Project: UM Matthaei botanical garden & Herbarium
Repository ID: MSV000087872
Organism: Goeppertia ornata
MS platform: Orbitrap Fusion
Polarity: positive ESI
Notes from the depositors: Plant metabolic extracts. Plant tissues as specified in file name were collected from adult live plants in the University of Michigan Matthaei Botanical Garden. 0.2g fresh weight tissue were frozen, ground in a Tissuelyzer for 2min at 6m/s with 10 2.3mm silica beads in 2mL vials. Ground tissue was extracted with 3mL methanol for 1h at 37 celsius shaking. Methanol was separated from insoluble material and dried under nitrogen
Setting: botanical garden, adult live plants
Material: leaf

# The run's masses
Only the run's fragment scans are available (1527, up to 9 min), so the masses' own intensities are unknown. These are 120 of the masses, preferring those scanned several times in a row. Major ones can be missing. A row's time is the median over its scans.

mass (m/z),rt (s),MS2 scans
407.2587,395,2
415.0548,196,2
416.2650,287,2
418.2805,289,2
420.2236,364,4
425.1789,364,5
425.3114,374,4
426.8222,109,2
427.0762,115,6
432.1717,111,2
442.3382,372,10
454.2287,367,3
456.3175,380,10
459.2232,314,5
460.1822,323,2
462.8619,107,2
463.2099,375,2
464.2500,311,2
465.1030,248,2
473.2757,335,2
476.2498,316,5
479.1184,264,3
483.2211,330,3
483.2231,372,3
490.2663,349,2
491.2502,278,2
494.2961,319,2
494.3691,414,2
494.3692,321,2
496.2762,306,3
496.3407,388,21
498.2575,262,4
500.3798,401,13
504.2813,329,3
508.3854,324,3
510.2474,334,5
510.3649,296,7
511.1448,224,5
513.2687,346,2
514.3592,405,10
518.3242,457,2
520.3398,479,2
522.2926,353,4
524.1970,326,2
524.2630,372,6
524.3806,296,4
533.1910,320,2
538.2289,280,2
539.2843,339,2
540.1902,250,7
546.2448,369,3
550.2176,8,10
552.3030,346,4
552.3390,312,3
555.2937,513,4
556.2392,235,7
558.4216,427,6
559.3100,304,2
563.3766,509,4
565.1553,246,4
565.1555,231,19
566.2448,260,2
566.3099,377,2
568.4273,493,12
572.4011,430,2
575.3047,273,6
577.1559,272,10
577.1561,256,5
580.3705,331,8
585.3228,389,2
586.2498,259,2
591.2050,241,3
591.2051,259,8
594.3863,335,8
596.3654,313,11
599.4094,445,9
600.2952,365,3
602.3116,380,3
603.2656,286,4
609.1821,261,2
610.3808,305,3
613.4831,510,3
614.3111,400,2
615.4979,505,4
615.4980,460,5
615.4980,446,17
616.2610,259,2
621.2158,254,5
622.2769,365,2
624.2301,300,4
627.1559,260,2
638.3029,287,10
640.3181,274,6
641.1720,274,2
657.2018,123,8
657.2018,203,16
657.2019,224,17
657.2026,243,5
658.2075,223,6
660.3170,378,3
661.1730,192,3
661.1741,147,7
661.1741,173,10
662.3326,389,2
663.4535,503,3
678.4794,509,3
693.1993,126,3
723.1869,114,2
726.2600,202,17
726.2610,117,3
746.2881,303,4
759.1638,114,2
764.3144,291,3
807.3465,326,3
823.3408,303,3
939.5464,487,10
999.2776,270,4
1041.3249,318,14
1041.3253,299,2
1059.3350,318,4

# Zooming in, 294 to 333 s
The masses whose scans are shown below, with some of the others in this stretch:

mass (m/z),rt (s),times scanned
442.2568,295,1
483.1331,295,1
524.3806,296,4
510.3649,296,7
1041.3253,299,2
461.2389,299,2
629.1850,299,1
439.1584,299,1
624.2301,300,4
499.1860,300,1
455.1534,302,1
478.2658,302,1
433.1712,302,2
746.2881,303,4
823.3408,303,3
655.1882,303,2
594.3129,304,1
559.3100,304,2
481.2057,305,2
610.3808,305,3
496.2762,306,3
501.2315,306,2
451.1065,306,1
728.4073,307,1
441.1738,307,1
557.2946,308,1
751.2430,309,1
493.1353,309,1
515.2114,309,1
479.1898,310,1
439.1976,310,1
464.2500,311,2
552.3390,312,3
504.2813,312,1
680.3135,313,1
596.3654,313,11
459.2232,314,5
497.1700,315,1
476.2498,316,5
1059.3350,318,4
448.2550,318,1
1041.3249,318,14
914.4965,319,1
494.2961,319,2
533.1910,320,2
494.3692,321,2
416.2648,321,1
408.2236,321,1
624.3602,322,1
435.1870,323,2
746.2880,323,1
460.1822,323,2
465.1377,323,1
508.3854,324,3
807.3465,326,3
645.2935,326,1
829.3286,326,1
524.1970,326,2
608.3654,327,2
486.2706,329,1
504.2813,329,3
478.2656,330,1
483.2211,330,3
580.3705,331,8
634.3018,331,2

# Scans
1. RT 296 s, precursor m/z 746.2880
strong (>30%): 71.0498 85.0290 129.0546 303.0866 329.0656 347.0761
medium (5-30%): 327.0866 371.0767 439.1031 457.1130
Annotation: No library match. No formula scored well. Small ions: 129.0546 C6H9O3+, 85.0290 C4H5O2+, 71.0498 C4H7O+.

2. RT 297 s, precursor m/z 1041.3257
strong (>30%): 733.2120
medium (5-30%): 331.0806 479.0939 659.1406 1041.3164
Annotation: C50H57O24+; most likely C25H28O12 as [2M+H]+. No structure assigned. Another ion of the same compound would help confirm this. Confidence 0.73.
Peak formulas, by exact mass:
  331.0806 = C17H15O7+
  659.1406 = C34H27O14+
  733.2120 = C38H37O15+
  1041.3164 = C50H57O24+ (precursor)

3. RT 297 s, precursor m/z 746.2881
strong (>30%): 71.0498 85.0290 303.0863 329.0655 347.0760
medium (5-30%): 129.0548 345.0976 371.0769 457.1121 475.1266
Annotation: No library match. No formula scored well. Small ions: 129.0548 C6H9O3+, 85.0290 C4H5O2+, 71.0498 C4H7O+.

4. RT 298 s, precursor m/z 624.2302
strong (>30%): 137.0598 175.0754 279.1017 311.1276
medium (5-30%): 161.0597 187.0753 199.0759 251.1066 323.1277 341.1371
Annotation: C29H38NO14+; most likely C29H34O14 as [M+NH4]+. No structure assigned. Confidence 0.91.
Possible structures for C29H34O14 [M+NH4]+ (probability):
  10% COc1cc(C2Oc3c(OC)cc(C=CCOC4OC(COC(=O)CC(=O)O)C(O)C(O)C4O)cc3C2CO)ccc1O (in silico)
  90% not listed
Peak formulas, by exact mass:
  137.0598 = C8H9O2+
  161.0597 = C10H9O2+
  175.0754 = C11H11O2+
  187.0753 = C12H11O2+
  199.0759 = C13H11O2+
  251.1066 = C17H15O2+
  279.1017 = C18H15O3+
  311.1276 = C19H19O4+
  323.1277 = C20H19O4+

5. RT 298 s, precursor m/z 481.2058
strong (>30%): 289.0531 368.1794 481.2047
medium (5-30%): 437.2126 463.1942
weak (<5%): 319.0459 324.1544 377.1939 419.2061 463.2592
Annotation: Best ion formula, uncertain: C22H34NaO10+. Confidence 0.51.
Peak formulas, by exact mass:
  289.0531 = C9H14NaO9+
  377.1939 = C19H30NaO6+
  419.2061 = C21H32NaO7+ (CH2O3 lost)
  463.1942 = C22H32NaO9+ (H2O lost)
  481.2047 = C22H34NaO10+ (precursor)

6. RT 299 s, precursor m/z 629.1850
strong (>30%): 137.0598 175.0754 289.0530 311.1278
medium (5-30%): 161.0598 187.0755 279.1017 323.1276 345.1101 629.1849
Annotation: Comes out with scan 4, and together they fit one molecule, C29H34O14, as [M+NH4]+ there and [M+Na]+ here. That would make the ion C29H34NaO14+.
Possible structures for C29H34O14 [M+Na]+ (probability):
  14% COc1cc(C2Oc3c(OC)cc(C=CCOC4OC(COC(=O)CC(=O)O)C(O)C(O)C4O)cc3C2CO)ccc1O (in silico)
  86% not listed
Peak formulas, by exact mass:
  137.0598 = C8H9O2+
  161.0598 = C10H9O2+
  175.0754 = C11H11O2+
  187.0755 = C12H11O2+
  279.1017 = C18H15O3+
  289.0530 = C9H14NaO9+
  311.1278 = C19H19O4+
  323.1276 = C20H19O4+
  345.1101 = C20H18NaO4+
  629.1849 = C29H34NaO14+ (precursor)

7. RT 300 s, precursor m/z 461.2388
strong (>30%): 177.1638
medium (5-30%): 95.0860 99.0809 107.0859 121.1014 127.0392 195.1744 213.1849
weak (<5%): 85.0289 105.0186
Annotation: Ion formula C22H37O10+; adduct and structure open. Confidence 1.00.
Peak formulas, by exact mass:
  85.0289 = C4H5O2+
  95.0860 = C7H11+
  99.0809 = C6H11O+
  105.0186 = C3H5O4+
  107.0859 = C8H11+
  121.1014 = C9H13+
  127.0392 = C6H7O3+
  177.1638 = C13H21+
  195.1744 = C13H23O+
  213.1849 = C13H25O2+

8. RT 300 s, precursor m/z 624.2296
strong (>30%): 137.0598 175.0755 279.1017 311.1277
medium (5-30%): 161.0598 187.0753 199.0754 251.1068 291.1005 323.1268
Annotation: C29H38NO14+; most likely C29H34O14 as [M+NH4]+. No structure assigned. Confidence 0.91. Class: 2-arylbenzofuran flavonoids.
Possible structures for C29H34O14 [M+NH4]+ (probability):
  10% COc1cc(C2Oc3c(OC)cc(C=CCOC4OC(COC(=O)CC(=O)O)C(O)C(O)C4O)cc3C2CO)ccc1O (in silico)
  90% not listed
Peak formulas, by exact mass:
  137.0598 = C8H9O2+
  161.0598 = C10H9O2+
  175.0755 = C11H11O2+
  187.0753 = C12H11O2+
  199.0754 = C13H11O2+
  251.1068 = C17H15O2+
  279.1017 = C18H15O3+
  311.1277 = C19H19O4+

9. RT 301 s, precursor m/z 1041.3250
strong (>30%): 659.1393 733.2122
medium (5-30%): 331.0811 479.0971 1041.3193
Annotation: C50H57O24+; most likely C25H28O12 as [2M+H]+. No structure assigned. Another ion of the same compound would help confirm this. Confidence 0.79.
Peak formulas, by exact mass:
  331.0811 = C17H15O7+
  479.0971 = C25H19O10+
  659.1393 = C34H27O14+
  733.2122 = C38H37O15+
  1041.3193 = C50H57O24+ (precursor)

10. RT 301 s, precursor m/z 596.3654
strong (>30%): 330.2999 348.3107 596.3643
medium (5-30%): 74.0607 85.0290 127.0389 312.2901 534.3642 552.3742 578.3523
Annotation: C28H54NO12+; most likely C28H53NO12 as [M+H]+. No structure assigned. Confidence 0.86.
Peak formulas, by exact mass:
  74.0607 = C3H8NO+
  85.0290 = C4H5O2+
  127.0389 = C6H7O3+
  312.2901 = C19H38NO2+
  330.2999 = C19H40NO3+
  348.3107 = C19H42NO4+
  534.3642 = C27H52NO9+ (CH2O3 lost)
  552.3742 = C27H54NO10+ (CO2 lost)
  578.3523 = C28H52NO11+ (H2O lost)
  596.3643 = C28H54NO12+ (precursor)

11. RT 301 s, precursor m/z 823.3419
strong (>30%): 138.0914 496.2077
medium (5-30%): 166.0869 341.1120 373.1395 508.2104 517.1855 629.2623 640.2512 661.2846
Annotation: C41H51N4O14+; most likely C41H50N4O14 as [M+H]+. No structure assigned. A better scan would help confirm this. Confidence 0.82.
Peak formulas, by exact mass:
  138.0914 = C8H12NO+
  166.0869 = C9H12NO2+
  341.1120 = C15H19NO8+•
  373.1395 = C19H21N2O6+
  496.2077 = C26H30N3O7+
  517.1855 = C30H29O8+
  640.2512 = C32H38N3O11+

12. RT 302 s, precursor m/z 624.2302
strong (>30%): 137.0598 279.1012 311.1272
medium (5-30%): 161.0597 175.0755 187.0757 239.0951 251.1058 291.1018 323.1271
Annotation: C29H38NO14+; most likely C29H34O14 as [M+NH4]+. No structure assigned. Confidence 0.89.
Possible structures for C29H34O14 [M+NH4]+ (probability):
  10% COc1cc(C2Oc3c(OC)cc(C=CCOC4OC(COC(=O)CC(=O)O)C(O)C(O)C4O)cc3C2CO)ccc1O (in silico)
  90% not listed
Peak formulas, by exact mass:
  137.0598 = C8H9O2+
  161.0597 = C10H9O2+
  175.0755 = C11H11O2+
  187.0757 = C12H11O2+
  239.0951 = C15H13NO2+•
  279.1012 = C18H15O3+
  291.1018 = C19H15O3+
  311.1272 = C19H19O4+
  323.1271 = C20H19O4+

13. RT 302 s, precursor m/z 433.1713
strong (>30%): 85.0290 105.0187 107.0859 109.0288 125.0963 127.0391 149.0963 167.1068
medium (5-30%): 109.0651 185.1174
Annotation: C19H29O11+; most likely C19H28O11 as [M+H]+. No structure assigned. Confidence 0.78.
Peak formulas, by exact mass:
  85.0290 = C4H5O2+
  105.0187 = C3H5O4+
  107.0859 = C8H11+
  109.0288 = C6H5O2+
  109.0651 = C7H9O+
  125.0963 = C8H13O+
  127.0391 = C6H7O3+
  149.0963 = C10H13O+
  167.1068 = C10H15O2+
  185.1174 = C10H17O3+

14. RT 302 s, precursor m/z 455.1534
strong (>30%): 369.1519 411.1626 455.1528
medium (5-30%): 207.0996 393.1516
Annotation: Appears at about the same time as scan 13, and the two masses fit one molecule, C19H28O11, as [M+H]+ there and [M+Na]+ here. Without that clue: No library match. Formula candidates: C19H28NaO11+, score 0.34.

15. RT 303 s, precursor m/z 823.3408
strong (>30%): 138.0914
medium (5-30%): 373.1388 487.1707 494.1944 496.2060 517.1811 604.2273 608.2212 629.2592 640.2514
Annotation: C41H51N4O14+; most likely C41H50N4O14 as [M+H]+. No structure assigned. Confidence 0.90. Class: Tetrapyrroles and derivatives. A better scan would help confirm this.
Peak formulas, by exact mass:
  138.0914 = C8H12NO+
  373.1388 = C19H21N2O6+
  487.1707 = C24H27N2O9+
  517.1811 = C25H29N2O10+
  629.2592 = C33H41O12+
  640.2514 = C32H38N3O11+

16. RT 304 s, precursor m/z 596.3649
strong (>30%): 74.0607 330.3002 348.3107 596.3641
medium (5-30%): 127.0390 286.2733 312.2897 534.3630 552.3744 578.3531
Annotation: Ion formula C28H54NO12+; adduct and structure open. Confidence 0.91.
Peak formulas, by exact mass:
  74.0607 = C3H8NO+
  127.0390 = C6H7O3+
  312.2897 = C19H38NO2+
  330.3002 = C19H40NO3+
  348.3107 = C19H42NO4+
  534.3630 = C27H52NO9+ (CH2O3 lost)
  552.3744 = C27H54NO10+ (CO2 lost)
  578.3531 = C28H52NO11+ (H2O lost)
  596.3641 = C28H54NO12+ (precursor)

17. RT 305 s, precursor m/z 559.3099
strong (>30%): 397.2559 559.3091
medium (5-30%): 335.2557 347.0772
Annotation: Best ion formula, uncertain: C26H48NaO11+. A better scan would help confirm this. Confidence 0.69.
Peak formulas, by exact mass:
  335.2557 = C19H36NaO3+
  397.2559 = C20H38NaO6+
  559.3091 = C26H48NaO11+ (precursor)

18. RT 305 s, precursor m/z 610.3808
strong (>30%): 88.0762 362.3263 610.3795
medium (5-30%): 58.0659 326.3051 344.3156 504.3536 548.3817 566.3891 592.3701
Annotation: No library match. Formula candidates: C29H56NO12+, score 0.69. If right, neutral C29H55NO12, [M+H]+. Assuming C29H56NO12+: assigned ions: 592.3701 C29H54NO11+, 566.3891 C28H56NO10+, 548.3817 C28H54NO9+, 504.3536 C26H50NO8+, 362.3263 C20H44NO4+, 344.3156 C20H42NO3+, 326.3051 C20H40NO2+, 88.0762 C4H10NO+, 58.0659 C3H8N+. Precursor loses H2O to 592.3701.

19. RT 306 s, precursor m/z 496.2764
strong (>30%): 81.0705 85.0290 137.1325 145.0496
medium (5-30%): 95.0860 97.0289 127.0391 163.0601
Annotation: [M+NH4]+ of C22H38O11; a weak lead is Jasminoside N, CC(C)=CCCC(C)=CCOC1OC(COC2OC(CO)C(O)C(O)C2O)C(O)C(O)C1O or something close to it. Confidence 0.51.
Possible structures for C22H38O11 [M+NH4]+ (probability):
  12% Jasminoside N, CC(C)=CCCC(C)=CCOC1OC(COC2OC(CO)C(O)C(O)C2O)C(O)C(O)C1O
  9% C=CC(C)(CCC=C(C)C)OC1OC(CO)C(OC2OC(CO)C(O)C(O)C2O)C(O)C1O
  6% CC(C)=CCCC(C)=CCOC1OC(CO)C(OC2OC(CO)C(O)C(O)C2O)C(O)C1O
  3% C=CC(C)(CCC=C(C)C)OC1OC(COC2OC(CO)C(O)C(O)C2O)C(O)C(O)C1O (in silico)
  70% not listed
Peak formulas, by exact mass:
  81.0705 = C6H9+
  85.0290 = C4H5O2+
  95.0860 = C7H11+
  97.0289 = C5H5O2+
  127.0391 = C6H7O3+
  137.1325 = C10H17+
  145.0496 = C6H9O4+
  163.0601 = C6H11O5+

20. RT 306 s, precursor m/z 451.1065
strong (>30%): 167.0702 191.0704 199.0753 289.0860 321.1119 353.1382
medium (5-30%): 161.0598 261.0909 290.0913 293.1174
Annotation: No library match. Formula candidates: C21H23O9S+, score 0.35.

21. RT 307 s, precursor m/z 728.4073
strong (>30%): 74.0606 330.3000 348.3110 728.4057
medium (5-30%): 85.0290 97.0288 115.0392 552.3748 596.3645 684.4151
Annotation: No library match. Formula candidates: C33H62NO16+, score 0.55. Assuming C33H62NO16+: assigned ions: 684.4151 C32H62NO14+, 596.3645 C28H54NO12+, 552.3748 C27H54NO10+, 348.3110 C19H42NO4+, 330.3000 C19H40NO3+, 115.0392 C5H7O3+, 97.0288 C5H5O2+, 85.0290 C4H5O2+. Precursor loses C5H8O4 to 596.3645, C6H8O6 to 552.3748.

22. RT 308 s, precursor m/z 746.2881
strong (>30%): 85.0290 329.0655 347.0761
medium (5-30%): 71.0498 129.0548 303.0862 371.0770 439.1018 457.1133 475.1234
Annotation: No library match. No formula scored well. Small ions: 129.0548 C6H9O3+, 85.0290 C4H5O2+, 71.0498 C4H7O+.

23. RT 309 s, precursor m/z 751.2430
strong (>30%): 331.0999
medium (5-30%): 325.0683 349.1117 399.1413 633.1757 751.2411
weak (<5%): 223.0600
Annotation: Best ion formula, uncertain: C33H44NaO18+. Confidence 0.81.
Peak formulas, by exact mass:
  223.0600 = C11H11O5+
  325.0683 = C16H14NaO6+
  331.0999 = C12H20NaO9+
  349.1117 = C12H22NaO10+
  399.1413 = C20H24NaO7+
  751.2411 = C33H44NaO18+ (precursor)

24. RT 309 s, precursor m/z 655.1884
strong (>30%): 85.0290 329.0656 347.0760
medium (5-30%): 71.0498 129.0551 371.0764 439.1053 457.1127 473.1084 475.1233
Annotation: Ion formula C29H35O17+; adduct and structure open. Confidence 0.99.
Peak formulas, by exact mass:
  71.0498 = C4H7O+
  85.0290 = C4H5O2+
  129.0551 = C6H9O3+
  329.0656 = C17H13O7+
  347.0760 = C17H15O8+
  371.0764 = C19H15O8+
  457.1127 = C23H21O10+
  473.1084 = C23H21O11+
  475.1233 = C23H23O11+

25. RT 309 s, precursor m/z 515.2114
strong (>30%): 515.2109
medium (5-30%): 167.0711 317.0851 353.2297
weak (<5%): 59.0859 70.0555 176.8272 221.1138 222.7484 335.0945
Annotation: Best ion formula, uncertain: C22H36NaO12+. A better scan would help confirm this. Confidence 0.69.
Peak formulas, by exact mass:
  59.0859 = C4H11+
  167.0711 = C9H11O3+
  317.0851 = C11H18NaO9+
  335.0945 = C11H20NaO10+
  353.2297 = C18H34NaO5+
  515.2109 = C22H36NaO12+ (precursor)

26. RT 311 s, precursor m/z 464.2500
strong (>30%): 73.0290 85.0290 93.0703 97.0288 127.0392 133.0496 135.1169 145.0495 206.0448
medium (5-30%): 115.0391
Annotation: Ion formula C21H38NO10+; adduct and structure open. Confidence 1.00.
Peak formulas, by exact mass:
  73.0290 = C3H5O2+
  85.0290 = C4H5O2+
  93.0703 = C7H9+
  97.0288 = C5H5O2+
  115.0391 = C5H7O3+
  127.0392 = C6H7O3+
  133.0496 = C5H9O4+
  135.1169 = C10H15+
  145.0495 = C6H9O4+
  206.0448 = C10H8NO4+

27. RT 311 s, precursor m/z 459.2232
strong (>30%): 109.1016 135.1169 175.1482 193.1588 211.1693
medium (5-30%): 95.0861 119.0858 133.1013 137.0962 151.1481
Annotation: [M+H]+ of C22H34O10; a weak lead is CC1=CC(=O)CC(C)(C)C1CCC(C)OC1OC(COC(=O)CC(=O)O)C(O)C(O)C1O or something close to it. Confidence 0.70. Class: Fatty Acyls.
Peak formulas, by exact mass:
  95.0861 = C7H11+
  109.1016 = C8H13+
  119.0858 = C9H11+
  133.1013 = C10H13+
  135.1169 = C10H15+
  137.0962 = C9H13O+
  151.1481 = C11H19+
  175.1482 = C13H19+
  193.1588 = C13H21O+
  211.1693 = C13H23O2+

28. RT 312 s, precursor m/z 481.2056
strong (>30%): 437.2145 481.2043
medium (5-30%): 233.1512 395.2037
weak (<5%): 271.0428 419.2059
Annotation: C22H34NaO10+; most likely C22H34O10 as [M+Na]+. No structure assigned. Confidence 0.97.
Possible structures for C22H34O10 [M+Na]+ (probability):
  35% CC1=CC(=O)CC(C)(C)C1CCC(C)OC1OC(COC(=O)CC(=O)O)C(O)C(O)C1O
  65% not listed
Peak formulas, by exact mass:
  233.1512 = C13H22NaO2+
  271.0428 = C9H12NaO8+
  395.2037 = C19H32NaO7+ (C3H2O3 lost)
  419.2059 = C21H32NaO7+ (CH2O3 lost)
  437.2145 = C21H34NaO8+ (CO2 lost)
  481.2043 = C22H34NaO10+ (precursor)

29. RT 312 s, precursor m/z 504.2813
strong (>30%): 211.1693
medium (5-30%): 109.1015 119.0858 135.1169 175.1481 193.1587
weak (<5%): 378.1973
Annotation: C24H42NO10+; most likely C24H38O10 as [M+NH4]+. No structure assigned. Confidence 0.98. Class: Fatty Acyls.
Peak formulas, by exact mass:
  109.1015 = C8H13+
  119.0858 = C9H11+
  135.1169 = C10H15+
  175.1481 = C13H19+
  193.1587 = C13H21O+
  211.1693 = C13H23O2+

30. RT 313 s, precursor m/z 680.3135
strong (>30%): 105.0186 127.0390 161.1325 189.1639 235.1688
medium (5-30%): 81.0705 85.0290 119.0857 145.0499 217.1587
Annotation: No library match. Formula candidates: C30H50NO16+, score 0.83. If right, neutral C30H46O16, [M+NH4]+. Assuming C30H50NO16+: peaks explained: 235.1688 C15H23O2+, 217.1587 C15H21O+, 189.1639 C14H21+, 161.1325 C12H17+, 145.0499 C6H9O4+, 127.0390 C6H7O3+, 119.0857 C9H11+, 105.0186 C3H5O4+, 85.0290 C4H5O2+, 81.0705 C6H9+.

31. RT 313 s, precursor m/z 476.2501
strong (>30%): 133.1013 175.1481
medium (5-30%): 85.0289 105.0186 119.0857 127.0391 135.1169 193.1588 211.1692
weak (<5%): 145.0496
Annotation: Elutes with scan 27, and the two masses fit one molecule, C22H34O10, as [M+H]+ there and [M+NH4]+ here. That would make the ion C22H38NO10+.
Possible structures for C22H34O10 [M+NH4]+ (probability):
  38% CC1=CC(=O)CC(C)(C)C1CCC(C)OC1OC(COC(=O)CC(=O)O)C(O)C(O)C1O
  4% CC(=O)CCC1=C(C)CC(OC2OC(COC(=O)CC(=O)O)C(O)C(O)C2O)CC1(C)C (in silico)
  58% not listed
Peak formulas, by exact mass:
  85.0289 = C4H5O2+
  105.0186 = C3H5O4+
  119.0857 = C9H11+
  127.0391 = C6H7O3+
  133.1013 = C10H13+
  135.1169 = C10H15+
  145.0496 = C6H9O4+
  175.1481 = C13H19+
  193.1588 = C13H21O+
  211.1692 = C13H23O2+

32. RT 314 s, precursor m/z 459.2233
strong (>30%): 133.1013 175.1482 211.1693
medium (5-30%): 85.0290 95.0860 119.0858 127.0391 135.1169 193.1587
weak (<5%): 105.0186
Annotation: Ion formula C22H35O10+; adduct and structure open. Confidence 0.99.
Peak formulas, by exact mass:
  85.0290 = C4H5O2+
  95.0860 = C7H11+
  105.0186 = C3H5O4+
  119.0858 = C9H11+
  127.0391 = C6H7O3+
  133.1013 = C10H13+
  135.1169 = C10H15+
  175.1482 = C13H19+
  193.1587 = C13H21O+
  211.1693 = C13H23O2+

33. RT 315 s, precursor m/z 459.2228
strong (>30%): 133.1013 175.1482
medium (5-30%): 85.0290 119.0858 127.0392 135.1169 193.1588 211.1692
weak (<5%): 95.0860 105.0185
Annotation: Ion formula C22H35O10+; adduct and structure open. Confidence 0.99.
Peak formulas, by exact mass:
  85.0290 = C4H5O2+
  95.0860 = C7H11+
  105.0185 = C3H5O4+
  119.0858 = C9H11+
  127.0392 = C6H7O3+
  133.1013 = C10H13+
  135.1169 = C10H15+
  175.1482 = C13H19+
  193.1588 = C13H21O+
  211.1692 = C13H23O2+

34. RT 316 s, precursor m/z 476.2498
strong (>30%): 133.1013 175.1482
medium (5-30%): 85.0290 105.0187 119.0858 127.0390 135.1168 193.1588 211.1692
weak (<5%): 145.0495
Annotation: Comes out with scan 27, and the two masses fit one molecule, C22H34O10, as [M+H]+ there and [M+NH4]+ here. So this ion is probably C22H38NO10+.
Possible structures for C22H34O10 [M+NH4]+ (probability):
  38% CC1=CC(=O)CC(C)(C)C1CCC(C)OC1OC(COC(=O)CC(=O)O)C(O)C(O)C1O
  4% CC(=O)CCC1=C(C)CC(OC2OC(COC(=O)CC(=O)O)C(O)C(O)C2O)CC1(C)C (in silico)
  58% not listed
Peak formulas, by exact mass:
  85.0290 = C4H5O2+
  105.0187 = C3H5O4+
  119.0858 = C9H11+
  127.0390 = C6H7O3+
  133.1013 = C10H13+
  135.1168 = C10H15+
  145.0495 = C6H9O4+
  175.1482 = C13H19+
  193.1588 = C13H21O+
  211.1692 = C13H23O2+

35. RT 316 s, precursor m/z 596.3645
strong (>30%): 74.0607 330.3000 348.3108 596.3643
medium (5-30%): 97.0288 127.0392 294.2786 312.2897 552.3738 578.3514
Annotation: C28H54NO12+; most likely C28H53NO12 as [M+H]+. No structure assigned. Confidence 0.86.
Peak formulas, by exact mass:
  74.0607 = C3H8NO+
  97.0288 = C5H5O2+
  127.0392 = C6H7O3+
  294.2786 = C19H36NO+
  312.2897 = C19H38NO2+
  330.3000 = C19H40NO3+
  348.3108 = C19H42NO4+
  552.3738 = C27H54NO10+ (CO2 lost)
  596.3643 = C28H54NO12+ (precursor)

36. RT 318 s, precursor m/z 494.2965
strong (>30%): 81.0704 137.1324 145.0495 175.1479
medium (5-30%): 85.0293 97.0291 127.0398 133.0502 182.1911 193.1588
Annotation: Ion formula C23H44NO10+; adduct and structure open. Confidence 1.00.
Peak formulas, by exact mass:
  81.0704 = C6H9+
  85.0293 = C4H5O2+
  97.0291 = C5H5O2+
  127.0398 = C6H7O3+
  133.0502 = C5H9O4+
  137.1324 = C10H17+
  145.0495 = C6H9O4+
  175.1479 = C13H19+
  182.1911 = C12H24N+
  193.1588 = C13H21O+

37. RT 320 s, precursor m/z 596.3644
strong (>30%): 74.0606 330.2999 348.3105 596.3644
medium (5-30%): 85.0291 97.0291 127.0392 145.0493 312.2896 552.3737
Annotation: C28H54NO12+; most likely C28H53NO12 as [M+H]+. No structure assigned. Confidence 0.86.
Peak formulas, by exact mass:
  74.0606 = C3H8NO+
  85.0291 = C4H5O2+
  97.0291 = C5H5O2+
  127.0392 = C6H7O3+
  145.0493 = C6H9O4+
  312.2896 = C19H38NO2+
  330.2999 = C19H40NO3+
  348.3105 = C19H42NO4+
  552.3737 = C27H54NO10+ (CO2 lost)
  596.3644 = C28H54NO12+ (precursor)

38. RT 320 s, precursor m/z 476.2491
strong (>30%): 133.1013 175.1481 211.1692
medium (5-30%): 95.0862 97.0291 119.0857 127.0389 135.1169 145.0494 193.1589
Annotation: Elutes with scan 27, and together they fit one molecule, C22H34O10, as [M+H]+ there and [M+NH4]+ here. So this ion is probably C22H38NO10+.
Possible structures for C22H34O10 [M+NH4]+ (probability):
  38% CC1=CC(=O)CC(C)(C)C1CCC(C)OC1OC(COC(=O)CC(=O)O)C(O)C(O)C1O
  4% CC(=O)CCC1=C(C)CC(OC2OC(COC(=O)CC(=O)O)C(O)C(O)C2O)CC1(C)C (in silico)
  58% not listed
Peak formulas, by exact mass:
  95.0862 = C7H11+
  97.0291 = C5H5O2+
  119.0857 = C9H11+
  127.0389 = C6H7O3+
  133.1013 = C10H13+
  135.1169 = C10H15+
  145.0494 = C6H9O4+
  175.1481 = C13H19+
  193.1589 = C13H21O+
  211.1692 = C13H23O2+

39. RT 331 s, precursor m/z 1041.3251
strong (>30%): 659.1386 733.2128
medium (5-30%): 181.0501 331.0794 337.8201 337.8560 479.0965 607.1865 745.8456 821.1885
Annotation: C50H57O24+; most likely C25H28O12 as [2M+H]+. No structure assigned. Another ion of the same compound would help confirm this. Confidence 0.73.
Peak formulas, by exact mass:
  181.0501 = C9H9O4+
  479.0965 = C25H19O10+
  607.1865 = C25H35O17+
  659.1386 = C34H27O14+
  733.2128 = C38H37O15+

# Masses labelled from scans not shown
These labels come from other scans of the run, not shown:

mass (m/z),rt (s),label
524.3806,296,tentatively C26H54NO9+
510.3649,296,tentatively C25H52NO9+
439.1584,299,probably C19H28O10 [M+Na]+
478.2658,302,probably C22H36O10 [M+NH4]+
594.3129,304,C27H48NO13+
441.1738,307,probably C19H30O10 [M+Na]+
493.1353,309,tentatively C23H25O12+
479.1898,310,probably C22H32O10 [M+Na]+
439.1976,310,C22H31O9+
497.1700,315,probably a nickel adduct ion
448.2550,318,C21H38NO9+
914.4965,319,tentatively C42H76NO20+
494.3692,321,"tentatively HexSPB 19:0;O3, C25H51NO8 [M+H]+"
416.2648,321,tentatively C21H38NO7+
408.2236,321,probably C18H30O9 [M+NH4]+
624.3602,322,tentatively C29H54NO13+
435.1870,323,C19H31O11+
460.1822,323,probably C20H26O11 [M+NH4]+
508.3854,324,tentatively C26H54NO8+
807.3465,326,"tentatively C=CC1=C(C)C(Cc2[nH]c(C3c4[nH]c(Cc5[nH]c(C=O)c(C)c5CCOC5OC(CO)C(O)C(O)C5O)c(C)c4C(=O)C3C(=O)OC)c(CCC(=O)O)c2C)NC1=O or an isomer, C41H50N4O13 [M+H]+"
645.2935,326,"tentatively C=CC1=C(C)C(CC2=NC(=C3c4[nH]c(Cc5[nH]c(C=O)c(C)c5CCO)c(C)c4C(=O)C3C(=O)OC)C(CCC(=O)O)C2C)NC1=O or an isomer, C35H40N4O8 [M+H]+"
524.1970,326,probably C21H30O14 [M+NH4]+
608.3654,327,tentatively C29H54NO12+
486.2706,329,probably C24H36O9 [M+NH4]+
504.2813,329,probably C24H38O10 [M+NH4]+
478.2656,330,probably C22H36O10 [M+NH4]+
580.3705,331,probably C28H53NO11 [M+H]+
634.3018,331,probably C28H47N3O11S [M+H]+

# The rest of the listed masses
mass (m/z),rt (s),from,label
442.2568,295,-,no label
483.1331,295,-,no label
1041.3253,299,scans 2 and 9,probably C25H28O12 [2M+H]+
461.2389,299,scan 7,C22H37O10+
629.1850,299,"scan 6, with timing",probably [M+Na]+ of the molecule that gives 624.2301 (C29H34O14)
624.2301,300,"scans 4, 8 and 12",probably C29H34O14 [M+NH4]+
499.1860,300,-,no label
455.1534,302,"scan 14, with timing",probably [M+Na]+ of the molecule that gives 433.1712 (C19H28O11)
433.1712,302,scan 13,probably C19H28O11 [M+H]+
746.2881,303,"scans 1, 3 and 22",no label
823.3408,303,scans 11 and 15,probably C41H50N4O14 [M+H]+
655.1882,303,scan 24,C29H35O17+
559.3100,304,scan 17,tentatively C26H48NaO11+
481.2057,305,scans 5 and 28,probably C22H34O10 [M+Na]+
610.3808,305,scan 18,no label
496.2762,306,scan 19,"tentatively Jasminoside N or an isomer, C22H38O11 [M+NH4]+"
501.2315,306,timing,probably [M+Na]+ of the molecule that gives 496.2762 (tentatively Jasminoside N or an isomer)
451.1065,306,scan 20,no label
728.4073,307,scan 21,no label
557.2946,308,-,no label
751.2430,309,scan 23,tentatively C33H44NaO18+
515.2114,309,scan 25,tentatively C22H36NaO12+
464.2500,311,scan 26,C21H38NO10+
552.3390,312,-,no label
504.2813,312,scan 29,probably C24H38O10 [M+NH4]+
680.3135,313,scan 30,no label
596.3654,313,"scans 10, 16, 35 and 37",probably C28H53NO12 [M+H]+
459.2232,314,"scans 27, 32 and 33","tentatively CC1=CC(=O)CC(C)(C)C1CCC(C)OC1OC(COC(=O)CC(=O)O)C(O)C(O)C1O or an isomer, C22H34O10 [M+H]+"
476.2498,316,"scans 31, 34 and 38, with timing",probably [M+NH4]+ of the molecule that gives 459.2232 (C22H34O10)
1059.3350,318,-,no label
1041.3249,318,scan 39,probably C25H28O12 [2M+H]+
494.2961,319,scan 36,C23H44NO10+
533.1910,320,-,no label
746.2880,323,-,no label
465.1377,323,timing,probably [M+Na]+ of the molecule that gives 460.1822 (C20H26O11)
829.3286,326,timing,probably [M+Na]+ of the molecule that gives 807.3465 (C41H50N4O13)
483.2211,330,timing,probably [M+Na]+ of the molecule that gives 478.2656 (C22H36O10)

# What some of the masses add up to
- At 300 s, 2 masses probably come from one molecule, C29H34O14: 624.2301 [M+NH4]+ and 629.1850 [M+Na]+.
- At 302 s, 2 masses probably come from one molecule, C19H28O11: 433.1712 [M+H]+ and 455.1534 [M+Na]+.
- At 306 s, 2 masses probably come from one molecule, tentatively Jasminoside N or an isomer (C22H38O11): 496.2762 [M+NH4]+ and 501.2315 [M+Na]+.
- At 314 s, 2 masses probably come from one molecule, tentatively CC1=CC(=O)CC(C)(C)C1CCC(C)OC1OC(COC(=O)CC(=O)O)C(O)C(O)C1O or an isomer (C22H34O10): 459.2232 [M+H]+ and 476.2498 [M+NH4]+.
- At 323 s, 2 masses probably come from one molecule, C20H26O11: 460.1822 [M+NH4]+ and 465.1377 [M+Na]+.
- At 326 s, 2 masses probably come from one molecule, tentatively C=CC1=C(C)C(Cc2[nH]c(C3c4[nH]c(Cc5[nH]c(C=O)c(C)c5CCOC5OC(CO)C(O)C(O)C5O)c(C)c4C(=O)C3C(=O)OC)c(CCC(=O)O)c2C)NC1=O or an isomer (C41H50N4O13): 807.3465 [M+H]+ and 829.3286 [M+Na]+.
- At 330 s, 2 masses probably come from one molecule, C22H36O10: 478.2656 [M+NH4]+ and 483.2211 [M+Na]+.